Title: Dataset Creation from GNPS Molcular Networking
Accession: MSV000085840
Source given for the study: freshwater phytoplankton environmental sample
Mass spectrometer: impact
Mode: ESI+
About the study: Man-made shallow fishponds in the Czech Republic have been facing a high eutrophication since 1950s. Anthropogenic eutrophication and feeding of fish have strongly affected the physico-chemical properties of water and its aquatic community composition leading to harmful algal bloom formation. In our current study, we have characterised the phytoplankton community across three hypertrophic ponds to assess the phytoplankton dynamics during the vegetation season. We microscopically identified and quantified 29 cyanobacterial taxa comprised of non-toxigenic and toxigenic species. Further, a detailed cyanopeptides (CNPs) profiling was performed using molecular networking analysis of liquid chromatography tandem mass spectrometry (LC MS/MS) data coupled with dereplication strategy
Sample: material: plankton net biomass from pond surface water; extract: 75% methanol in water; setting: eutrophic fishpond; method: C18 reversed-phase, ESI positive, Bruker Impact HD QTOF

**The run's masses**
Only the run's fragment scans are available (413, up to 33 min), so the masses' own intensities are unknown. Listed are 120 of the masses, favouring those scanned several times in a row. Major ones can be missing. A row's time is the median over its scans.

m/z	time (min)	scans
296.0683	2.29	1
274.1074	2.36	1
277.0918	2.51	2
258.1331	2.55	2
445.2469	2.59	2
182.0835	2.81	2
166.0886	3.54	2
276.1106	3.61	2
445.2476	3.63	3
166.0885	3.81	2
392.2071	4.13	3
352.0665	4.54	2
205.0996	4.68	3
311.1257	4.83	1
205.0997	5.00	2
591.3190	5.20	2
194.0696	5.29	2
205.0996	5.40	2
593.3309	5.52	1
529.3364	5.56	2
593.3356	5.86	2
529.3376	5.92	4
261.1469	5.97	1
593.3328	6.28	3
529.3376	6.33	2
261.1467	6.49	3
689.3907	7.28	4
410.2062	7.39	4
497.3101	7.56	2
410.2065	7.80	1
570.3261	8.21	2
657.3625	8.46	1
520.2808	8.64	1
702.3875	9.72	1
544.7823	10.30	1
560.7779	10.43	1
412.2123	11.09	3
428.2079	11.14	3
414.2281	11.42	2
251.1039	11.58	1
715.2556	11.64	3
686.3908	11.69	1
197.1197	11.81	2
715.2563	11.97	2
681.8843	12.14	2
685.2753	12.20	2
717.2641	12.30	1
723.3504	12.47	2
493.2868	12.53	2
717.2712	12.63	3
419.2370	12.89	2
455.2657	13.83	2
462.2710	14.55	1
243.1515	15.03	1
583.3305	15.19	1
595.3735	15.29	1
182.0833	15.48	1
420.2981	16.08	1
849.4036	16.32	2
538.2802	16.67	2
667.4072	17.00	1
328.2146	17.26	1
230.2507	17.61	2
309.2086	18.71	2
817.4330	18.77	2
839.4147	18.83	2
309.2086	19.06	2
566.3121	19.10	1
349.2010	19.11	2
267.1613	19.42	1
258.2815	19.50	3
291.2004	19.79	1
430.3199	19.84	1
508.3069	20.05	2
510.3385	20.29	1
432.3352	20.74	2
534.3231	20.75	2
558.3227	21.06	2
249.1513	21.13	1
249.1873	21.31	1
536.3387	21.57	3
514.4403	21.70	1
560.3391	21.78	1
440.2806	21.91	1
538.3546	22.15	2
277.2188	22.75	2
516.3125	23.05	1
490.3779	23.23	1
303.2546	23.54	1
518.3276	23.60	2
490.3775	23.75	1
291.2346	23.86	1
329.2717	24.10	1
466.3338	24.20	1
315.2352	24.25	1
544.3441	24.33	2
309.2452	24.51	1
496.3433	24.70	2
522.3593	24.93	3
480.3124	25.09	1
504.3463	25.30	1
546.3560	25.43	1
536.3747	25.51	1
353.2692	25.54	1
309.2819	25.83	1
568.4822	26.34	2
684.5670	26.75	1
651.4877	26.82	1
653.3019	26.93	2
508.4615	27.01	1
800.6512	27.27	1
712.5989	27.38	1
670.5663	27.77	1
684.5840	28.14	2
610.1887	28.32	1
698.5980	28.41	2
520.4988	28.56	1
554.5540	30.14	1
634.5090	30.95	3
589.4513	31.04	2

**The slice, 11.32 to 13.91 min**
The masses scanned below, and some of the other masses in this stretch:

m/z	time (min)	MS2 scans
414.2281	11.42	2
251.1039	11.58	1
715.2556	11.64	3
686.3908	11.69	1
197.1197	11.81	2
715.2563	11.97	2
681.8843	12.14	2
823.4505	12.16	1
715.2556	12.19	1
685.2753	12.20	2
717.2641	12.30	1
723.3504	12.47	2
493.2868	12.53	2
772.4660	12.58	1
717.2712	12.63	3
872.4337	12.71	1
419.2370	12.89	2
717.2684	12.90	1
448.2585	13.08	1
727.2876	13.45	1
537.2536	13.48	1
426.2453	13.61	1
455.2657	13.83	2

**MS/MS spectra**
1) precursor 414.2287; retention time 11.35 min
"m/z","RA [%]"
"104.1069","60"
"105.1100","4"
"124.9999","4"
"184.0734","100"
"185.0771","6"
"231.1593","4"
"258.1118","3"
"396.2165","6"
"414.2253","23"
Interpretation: Tentatively the lipid LPC 9:0;O (C17H36NO8P, [M+H]+).
Annotated peaks: m/z 414.2253 C17H37NO8P+ (precursor); m/z 184.0734 C5H15NO4P+; m/z 104.1069 C5H14NO+

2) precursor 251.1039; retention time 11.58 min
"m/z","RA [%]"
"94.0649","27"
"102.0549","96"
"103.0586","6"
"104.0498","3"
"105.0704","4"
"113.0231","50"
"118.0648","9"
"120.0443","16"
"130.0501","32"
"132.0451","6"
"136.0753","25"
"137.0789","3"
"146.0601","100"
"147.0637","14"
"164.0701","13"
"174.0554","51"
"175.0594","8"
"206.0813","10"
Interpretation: [M+H]+ of C12H14N2O4; a weak lead is methyl 4-(2-aminophenyl)-2-formamido-4-oxobutanoate, COC(=O)C(CC(=O)c1ccccc1N)NC=O or something close to it. Likely class: Carboxylic acids and derivatives.
Ranked candidates for C12H14N2O4 [M+H]+: methyl 4-(2-aminophenyl)-2-formamido-4-oxobutanoate, COC(=O)C(CC(=O)c1ccccc1N)NC=O, p=34%; none of these, p=66%
Annotated peaks: m/z 206.0813 C11H12NO3+ (loss of CH3NO); m/z 174.0554 C10H8NO2+ (loss of C2H7NO2); m/z 164.0701 C9H10NO2+ (loss of C3H5NO2); m/z 146.0601 C9H8NO+ (loss of C3H7NO3); m/z 136.0753 C8H10NO+ (loss of C4H5NO3); m/z 132.0451 C8H6NO+ (loss of C4H9NO3); m/z 130.0501 C5H8NO3+ (loss of C7H7NO); m/z 120.0443 C7H6NO+ (loss of C5H9NO3); m/z 118.0648 C8H8N+ (loss of C4H7NO4); m/z 113.0231 C5H5O3+ (loss of C7H10N2O); m/z 102.0549 C4H8NO2+ (loss of C8H7NO2); m/z 94.0649 C6H8N+ (loss of C6H7NO4)

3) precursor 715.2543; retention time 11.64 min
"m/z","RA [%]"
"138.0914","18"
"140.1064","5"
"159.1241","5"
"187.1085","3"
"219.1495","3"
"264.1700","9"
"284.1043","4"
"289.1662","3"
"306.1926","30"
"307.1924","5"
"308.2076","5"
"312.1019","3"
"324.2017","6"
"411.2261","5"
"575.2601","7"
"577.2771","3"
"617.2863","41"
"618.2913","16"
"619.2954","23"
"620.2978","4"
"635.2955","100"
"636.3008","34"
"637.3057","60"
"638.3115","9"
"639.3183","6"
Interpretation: C30H44ClN6O10S+; most likely C30H43ClN6O10S as [M+H]+. No structure assigned.
Ranked candidates for C30H43ClN6O10S [M+H]+: CC(C)CC(NC(=O)C(O)Cc1ccc(O)c(Cl)c1)C(=O)N1C(C(=O)NC2CCCN(C(=N)N)C2O)CC2C=CC(OS(=O)(=O)O)CC21 (in silico), p=13%; CCC(C)C(NC(=O)C(O)Cc1ccc(O)c(Cl)c1)C(=O)N1C(C(=O)NC2CCCN(C(=N)N)C2O)CC2C=CC(OS(=O)(=O)O)CC21 (in silico), p=5%; none of these, p=82%
Annotated peaks: m/z 635.2955 C30H44ClN6O7+ (loss of SO3); m/z 619.2954 C30H43N4O10+ (loss of HClN2S); m/z 617.2863 C30H42ClN6O6+ (loss of H2O4S); m/z 264.1700 C14H22N3O2+; m/z 159.1241 C6H15N4O+; m/z 140.1064 C8H14NO+; m/z 138.0914 C8H12NO+

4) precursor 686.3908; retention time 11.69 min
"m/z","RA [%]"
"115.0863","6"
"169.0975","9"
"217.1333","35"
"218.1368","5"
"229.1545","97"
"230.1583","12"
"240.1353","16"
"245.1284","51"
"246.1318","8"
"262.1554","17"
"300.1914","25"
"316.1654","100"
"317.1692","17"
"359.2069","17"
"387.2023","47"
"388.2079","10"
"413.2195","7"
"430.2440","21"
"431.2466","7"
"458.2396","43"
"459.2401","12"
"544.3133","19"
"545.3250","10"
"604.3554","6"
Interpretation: Tentative formulas, best first: C33H56N3O12+, score 0.08. Fragments with one fitting formula: 115.0863 C5H11N2O+.

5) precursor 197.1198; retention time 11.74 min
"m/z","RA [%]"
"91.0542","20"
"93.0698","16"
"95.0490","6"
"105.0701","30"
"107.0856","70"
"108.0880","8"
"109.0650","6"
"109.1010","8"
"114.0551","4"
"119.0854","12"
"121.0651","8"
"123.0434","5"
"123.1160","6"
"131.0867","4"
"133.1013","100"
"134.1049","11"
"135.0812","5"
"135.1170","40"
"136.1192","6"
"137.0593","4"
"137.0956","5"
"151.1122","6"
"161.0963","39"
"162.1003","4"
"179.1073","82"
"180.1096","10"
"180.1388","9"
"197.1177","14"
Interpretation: Likely Loliolide, CC1(C)CC(O)CC2(C)OC(=O)C=C12 (C11H16O3, [M+H]+). Likely class: Benzofurans.
Ranked candidates for C11H16O3 [M+H]+: Loliolide, CC1(C)CC(O)CC2(C)OC(=O)C=C12, p=84%; none of these, p=16%
Annotated peaks: m/z 197.1177 C11H17O3+ (precursor); m/z 179.1073 C11H15O2+ (loss of H2O); m/z 161.0963 C11H13O+ (loss of 2 H2O); m/z 151.1122 C10H15O+ (loss of CH2O2); m/z 137.0956 C9H13O+ (loss of C2H4O2); m/z 137.0593 C8H9O2+ (loss of C3H8O); m/z 135.1170 C10H15+ (loss of CH2O3); m/z 135.0812 C9H11O+ (loss of C2H6O2); m/z 133.1013 C10H13+ (loss of CH2O2 + H2O); m/z 123.1160 C9H15+ (loss of C2H2O3); m/z 123.0434 C7H7O2+ (loss of C4H10O); m/z 121.0651 C8H9O+ (loss of C3H8O2); m/z 119.0854 C9H11+ (loss of C2H6O3); m/z 109.1010 C8H13+ (loss of C3H4O3); m/z 109.0650 C7H9O+ (loss of C4H8O2); m/z 107.0856 C8H11+ (loss of C3H6O3); m/z 105.0701 C8H9+ (loss of C3H8O3); m/z 95.0490 C6H7O+ (loss of C5H10O2); m/z 93.0698 C7H9+ (loss of C4H8O3); m/z 91.0542 C7H7+ (loss of C4H10O3)

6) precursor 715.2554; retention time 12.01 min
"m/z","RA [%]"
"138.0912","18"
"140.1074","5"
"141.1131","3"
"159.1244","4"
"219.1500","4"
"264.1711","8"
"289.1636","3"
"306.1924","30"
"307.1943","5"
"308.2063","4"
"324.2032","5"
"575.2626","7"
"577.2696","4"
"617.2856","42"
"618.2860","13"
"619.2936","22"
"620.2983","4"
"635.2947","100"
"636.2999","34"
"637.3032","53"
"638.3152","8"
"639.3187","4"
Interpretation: C30H44ClN6O10S+; most likely C30H43ClN6O10S as [M+H]+. No structure assigned. Likely class: Carboxylic acids and derivatives.
Ranked candidates for C30H43ClN6O10S [M+H]+: CC(C)CC(NC(=O)C(O)Cc1ccc(O)c(Cl)c1)C(=O)N1C(C(=O)NC2CCCN(C(=N)N)C2O)CC2C=CC(OS(=O)(=O)O)CC21 (in silico), p=13%; CCC(C)C(NC(=O)C(O)Cc1ccc(O)c(Cl)c1)C(=O)N1C(C(=O)NC2CCCN(C(=N)N)C2O)CC2C=CC(OS(=O)(=O)O)CC21 (in silico), p=5%; none of these, p=82%
Annotated peaks: m/z 635.2947 C30H44ClN6O7+ (loss of SO3); m/z 617.2856 C30H42ClN6O6+ (loss of H2O4S); m/z 159.1244 C6H15N4O+; m/z 140.1074 C8H14NO+; m/z 138.0912 C8H12NO+

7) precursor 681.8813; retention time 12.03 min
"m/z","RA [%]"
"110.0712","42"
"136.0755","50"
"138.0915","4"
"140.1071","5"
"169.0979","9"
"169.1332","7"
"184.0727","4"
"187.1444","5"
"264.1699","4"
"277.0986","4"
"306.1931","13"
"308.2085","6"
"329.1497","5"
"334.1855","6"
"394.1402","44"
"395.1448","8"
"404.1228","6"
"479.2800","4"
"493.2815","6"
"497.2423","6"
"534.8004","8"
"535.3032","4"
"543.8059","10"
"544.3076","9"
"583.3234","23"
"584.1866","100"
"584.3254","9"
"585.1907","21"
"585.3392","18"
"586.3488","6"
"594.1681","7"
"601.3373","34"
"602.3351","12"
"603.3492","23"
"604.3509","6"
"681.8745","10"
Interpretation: Fragments with one fitting formula: 136.0755 C8H10NO+, 110.0712 C5H8N3+. Possible markers: 136.0755 (tyrosine immonium), 110.0712 (histidine immonium).

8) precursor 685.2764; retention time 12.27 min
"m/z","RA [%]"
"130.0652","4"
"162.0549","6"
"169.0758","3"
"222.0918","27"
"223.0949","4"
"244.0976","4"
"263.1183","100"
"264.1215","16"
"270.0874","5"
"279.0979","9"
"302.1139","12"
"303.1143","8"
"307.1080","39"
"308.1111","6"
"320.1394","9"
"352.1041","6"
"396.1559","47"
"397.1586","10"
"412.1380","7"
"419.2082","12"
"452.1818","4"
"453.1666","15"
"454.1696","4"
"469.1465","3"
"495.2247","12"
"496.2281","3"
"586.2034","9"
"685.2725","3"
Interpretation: C36H40F3N2O8+ fits the precursor's mass; [M+H]+ of C36H39F3N2O8. Structure not assigned.
Annotated peaks: m/z 685.2725 C36H40F3N2O8+ (precursor); m/z 495.2247 C29H30F3N2O2+ (loss of C7H10O6); m/z 452.1818 C27H25F3NO2+; m/z 352.1041 C16H18NO8+; m/z 302.1139 C18H15F3N+; m/z 162.0549 C9H8NO2+

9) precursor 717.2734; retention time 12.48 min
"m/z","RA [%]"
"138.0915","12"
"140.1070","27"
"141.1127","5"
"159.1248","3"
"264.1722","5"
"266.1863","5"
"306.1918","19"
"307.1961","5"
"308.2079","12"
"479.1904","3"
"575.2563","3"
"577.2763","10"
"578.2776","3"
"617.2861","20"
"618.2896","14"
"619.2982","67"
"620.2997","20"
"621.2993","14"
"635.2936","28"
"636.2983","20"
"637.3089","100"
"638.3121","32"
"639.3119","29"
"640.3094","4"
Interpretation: Losses from the precursor: SO3 to 637.3089. Fragments with one fitting formula: 140.1070 C8H14NO+, 138.0915 C8H12NO+.

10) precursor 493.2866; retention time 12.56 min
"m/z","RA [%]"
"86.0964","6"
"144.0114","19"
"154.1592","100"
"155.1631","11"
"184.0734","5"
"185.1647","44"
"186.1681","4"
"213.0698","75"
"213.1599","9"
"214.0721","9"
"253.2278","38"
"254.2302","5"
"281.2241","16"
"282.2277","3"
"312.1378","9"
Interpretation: Fragments with one fitting formula: 154.1592 C10H20N+, 86.0964 C5H12N+.

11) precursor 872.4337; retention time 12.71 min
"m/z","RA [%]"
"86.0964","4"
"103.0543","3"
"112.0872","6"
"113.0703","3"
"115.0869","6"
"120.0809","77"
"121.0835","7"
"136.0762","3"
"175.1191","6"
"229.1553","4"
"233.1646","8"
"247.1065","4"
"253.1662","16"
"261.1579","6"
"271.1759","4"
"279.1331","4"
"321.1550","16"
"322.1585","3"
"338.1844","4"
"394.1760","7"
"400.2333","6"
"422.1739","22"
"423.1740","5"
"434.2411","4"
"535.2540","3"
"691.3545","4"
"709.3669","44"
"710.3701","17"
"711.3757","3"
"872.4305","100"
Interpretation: Fragments with one fitting formula: 120.0809 C8H10N+, 115.0869 C5H11N2O+, 86.0964 C5H12N+. Possible markers: 120.0809 (phenylalanine immonium).

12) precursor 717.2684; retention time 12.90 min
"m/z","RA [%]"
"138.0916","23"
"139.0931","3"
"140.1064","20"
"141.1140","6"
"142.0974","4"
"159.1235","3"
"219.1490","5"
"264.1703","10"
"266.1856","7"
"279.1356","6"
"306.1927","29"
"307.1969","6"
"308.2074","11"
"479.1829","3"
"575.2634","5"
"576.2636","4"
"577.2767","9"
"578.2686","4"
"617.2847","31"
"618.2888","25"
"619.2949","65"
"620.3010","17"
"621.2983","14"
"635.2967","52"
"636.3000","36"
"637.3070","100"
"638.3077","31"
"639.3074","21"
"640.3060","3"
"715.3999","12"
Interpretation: Losses from the precursor: SO3 to 637.3070. Fragments with one fitting formula: 138.0916 C8H12NO+.

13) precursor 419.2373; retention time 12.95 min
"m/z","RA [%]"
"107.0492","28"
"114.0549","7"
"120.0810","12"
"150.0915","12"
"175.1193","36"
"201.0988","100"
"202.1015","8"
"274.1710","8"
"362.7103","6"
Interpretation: Fragments with one fitting formula: 150.0915 C9H12NO+, 120.0810 C8H10N+, 114.0549 C5H8NO2+, 107.0492 C7H7O+.

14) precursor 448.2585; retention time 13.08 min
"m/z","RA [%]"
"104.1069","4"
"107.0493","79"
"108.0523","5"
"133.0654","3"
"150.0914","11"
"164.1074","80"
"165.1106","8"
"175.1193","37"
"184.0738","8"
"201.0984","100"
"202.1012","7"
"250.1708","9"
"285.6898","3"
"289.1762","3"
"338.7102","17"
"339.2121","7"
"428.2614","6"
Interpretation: Fragments with one fitting formula: 164.1074 C10H14NO+, 150.0914 C9H12NO+, 107.0493 C7H7O+.

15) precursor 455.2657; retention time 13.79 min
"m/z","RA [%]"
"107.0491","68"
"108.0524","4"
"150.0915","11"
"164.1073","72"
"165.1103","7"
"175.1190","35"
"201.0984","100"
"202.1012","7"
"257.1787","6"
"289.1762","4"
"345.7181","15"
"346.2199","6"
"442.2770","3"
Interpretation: Fragments with one fitting formula: 164.1073 C10H14NO+, 150.0915 C9H12NO+, 107.0491 C7H7O+.

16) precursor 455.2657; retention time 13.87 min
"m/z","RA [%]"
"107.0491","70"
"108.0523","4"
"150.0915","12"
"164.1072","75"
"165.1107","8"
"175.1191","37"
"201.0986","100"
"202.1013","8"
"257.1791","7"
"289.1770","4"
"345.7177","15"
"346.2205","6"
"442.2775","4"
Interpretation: Fragments with one fitting formula: 164.1072 C10H14NO+, 150.0915 C9H12NO+, 107.0491 C7H7O+.

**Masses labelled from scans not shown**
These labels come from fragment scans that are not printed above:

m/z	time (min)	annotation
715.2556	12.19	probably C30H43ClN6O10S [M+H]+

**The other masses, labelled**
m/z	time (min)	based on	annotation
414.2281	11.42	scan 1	tentatively LPC 9:0;O, C17H36NO8P [M+H]+
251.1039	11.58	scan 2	tentatively methyl 4-(2-aminophenyl)-2-formamido-4-oxobutanoate or an isomer, C12H14N2O4 [M+H]+
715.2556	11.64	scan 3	probably C30H43ClN6O10S [M+H]+
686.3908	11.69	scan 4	unknown
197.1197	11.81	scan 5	likely Loliolide, C11H16O3 [M+H]+
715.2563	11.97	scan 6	probably C30H43ClN6O10S [M+H]+
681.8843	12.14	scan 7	unknown
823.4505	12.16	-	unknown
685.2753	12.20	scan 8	probably C36H39F3N2O8 [M+H]+
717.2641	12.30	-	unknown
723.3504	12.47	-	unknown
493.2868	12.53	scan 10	unknown
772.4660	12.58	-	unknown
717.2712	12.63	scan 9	unknown
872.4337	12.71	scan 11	unknown
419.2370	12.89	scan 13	unknown
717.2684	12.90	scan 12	unknown
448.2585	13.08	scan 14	unknown
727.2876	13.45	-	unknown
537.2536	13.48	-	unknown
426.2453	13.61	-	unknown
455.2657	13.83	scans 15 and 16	unknown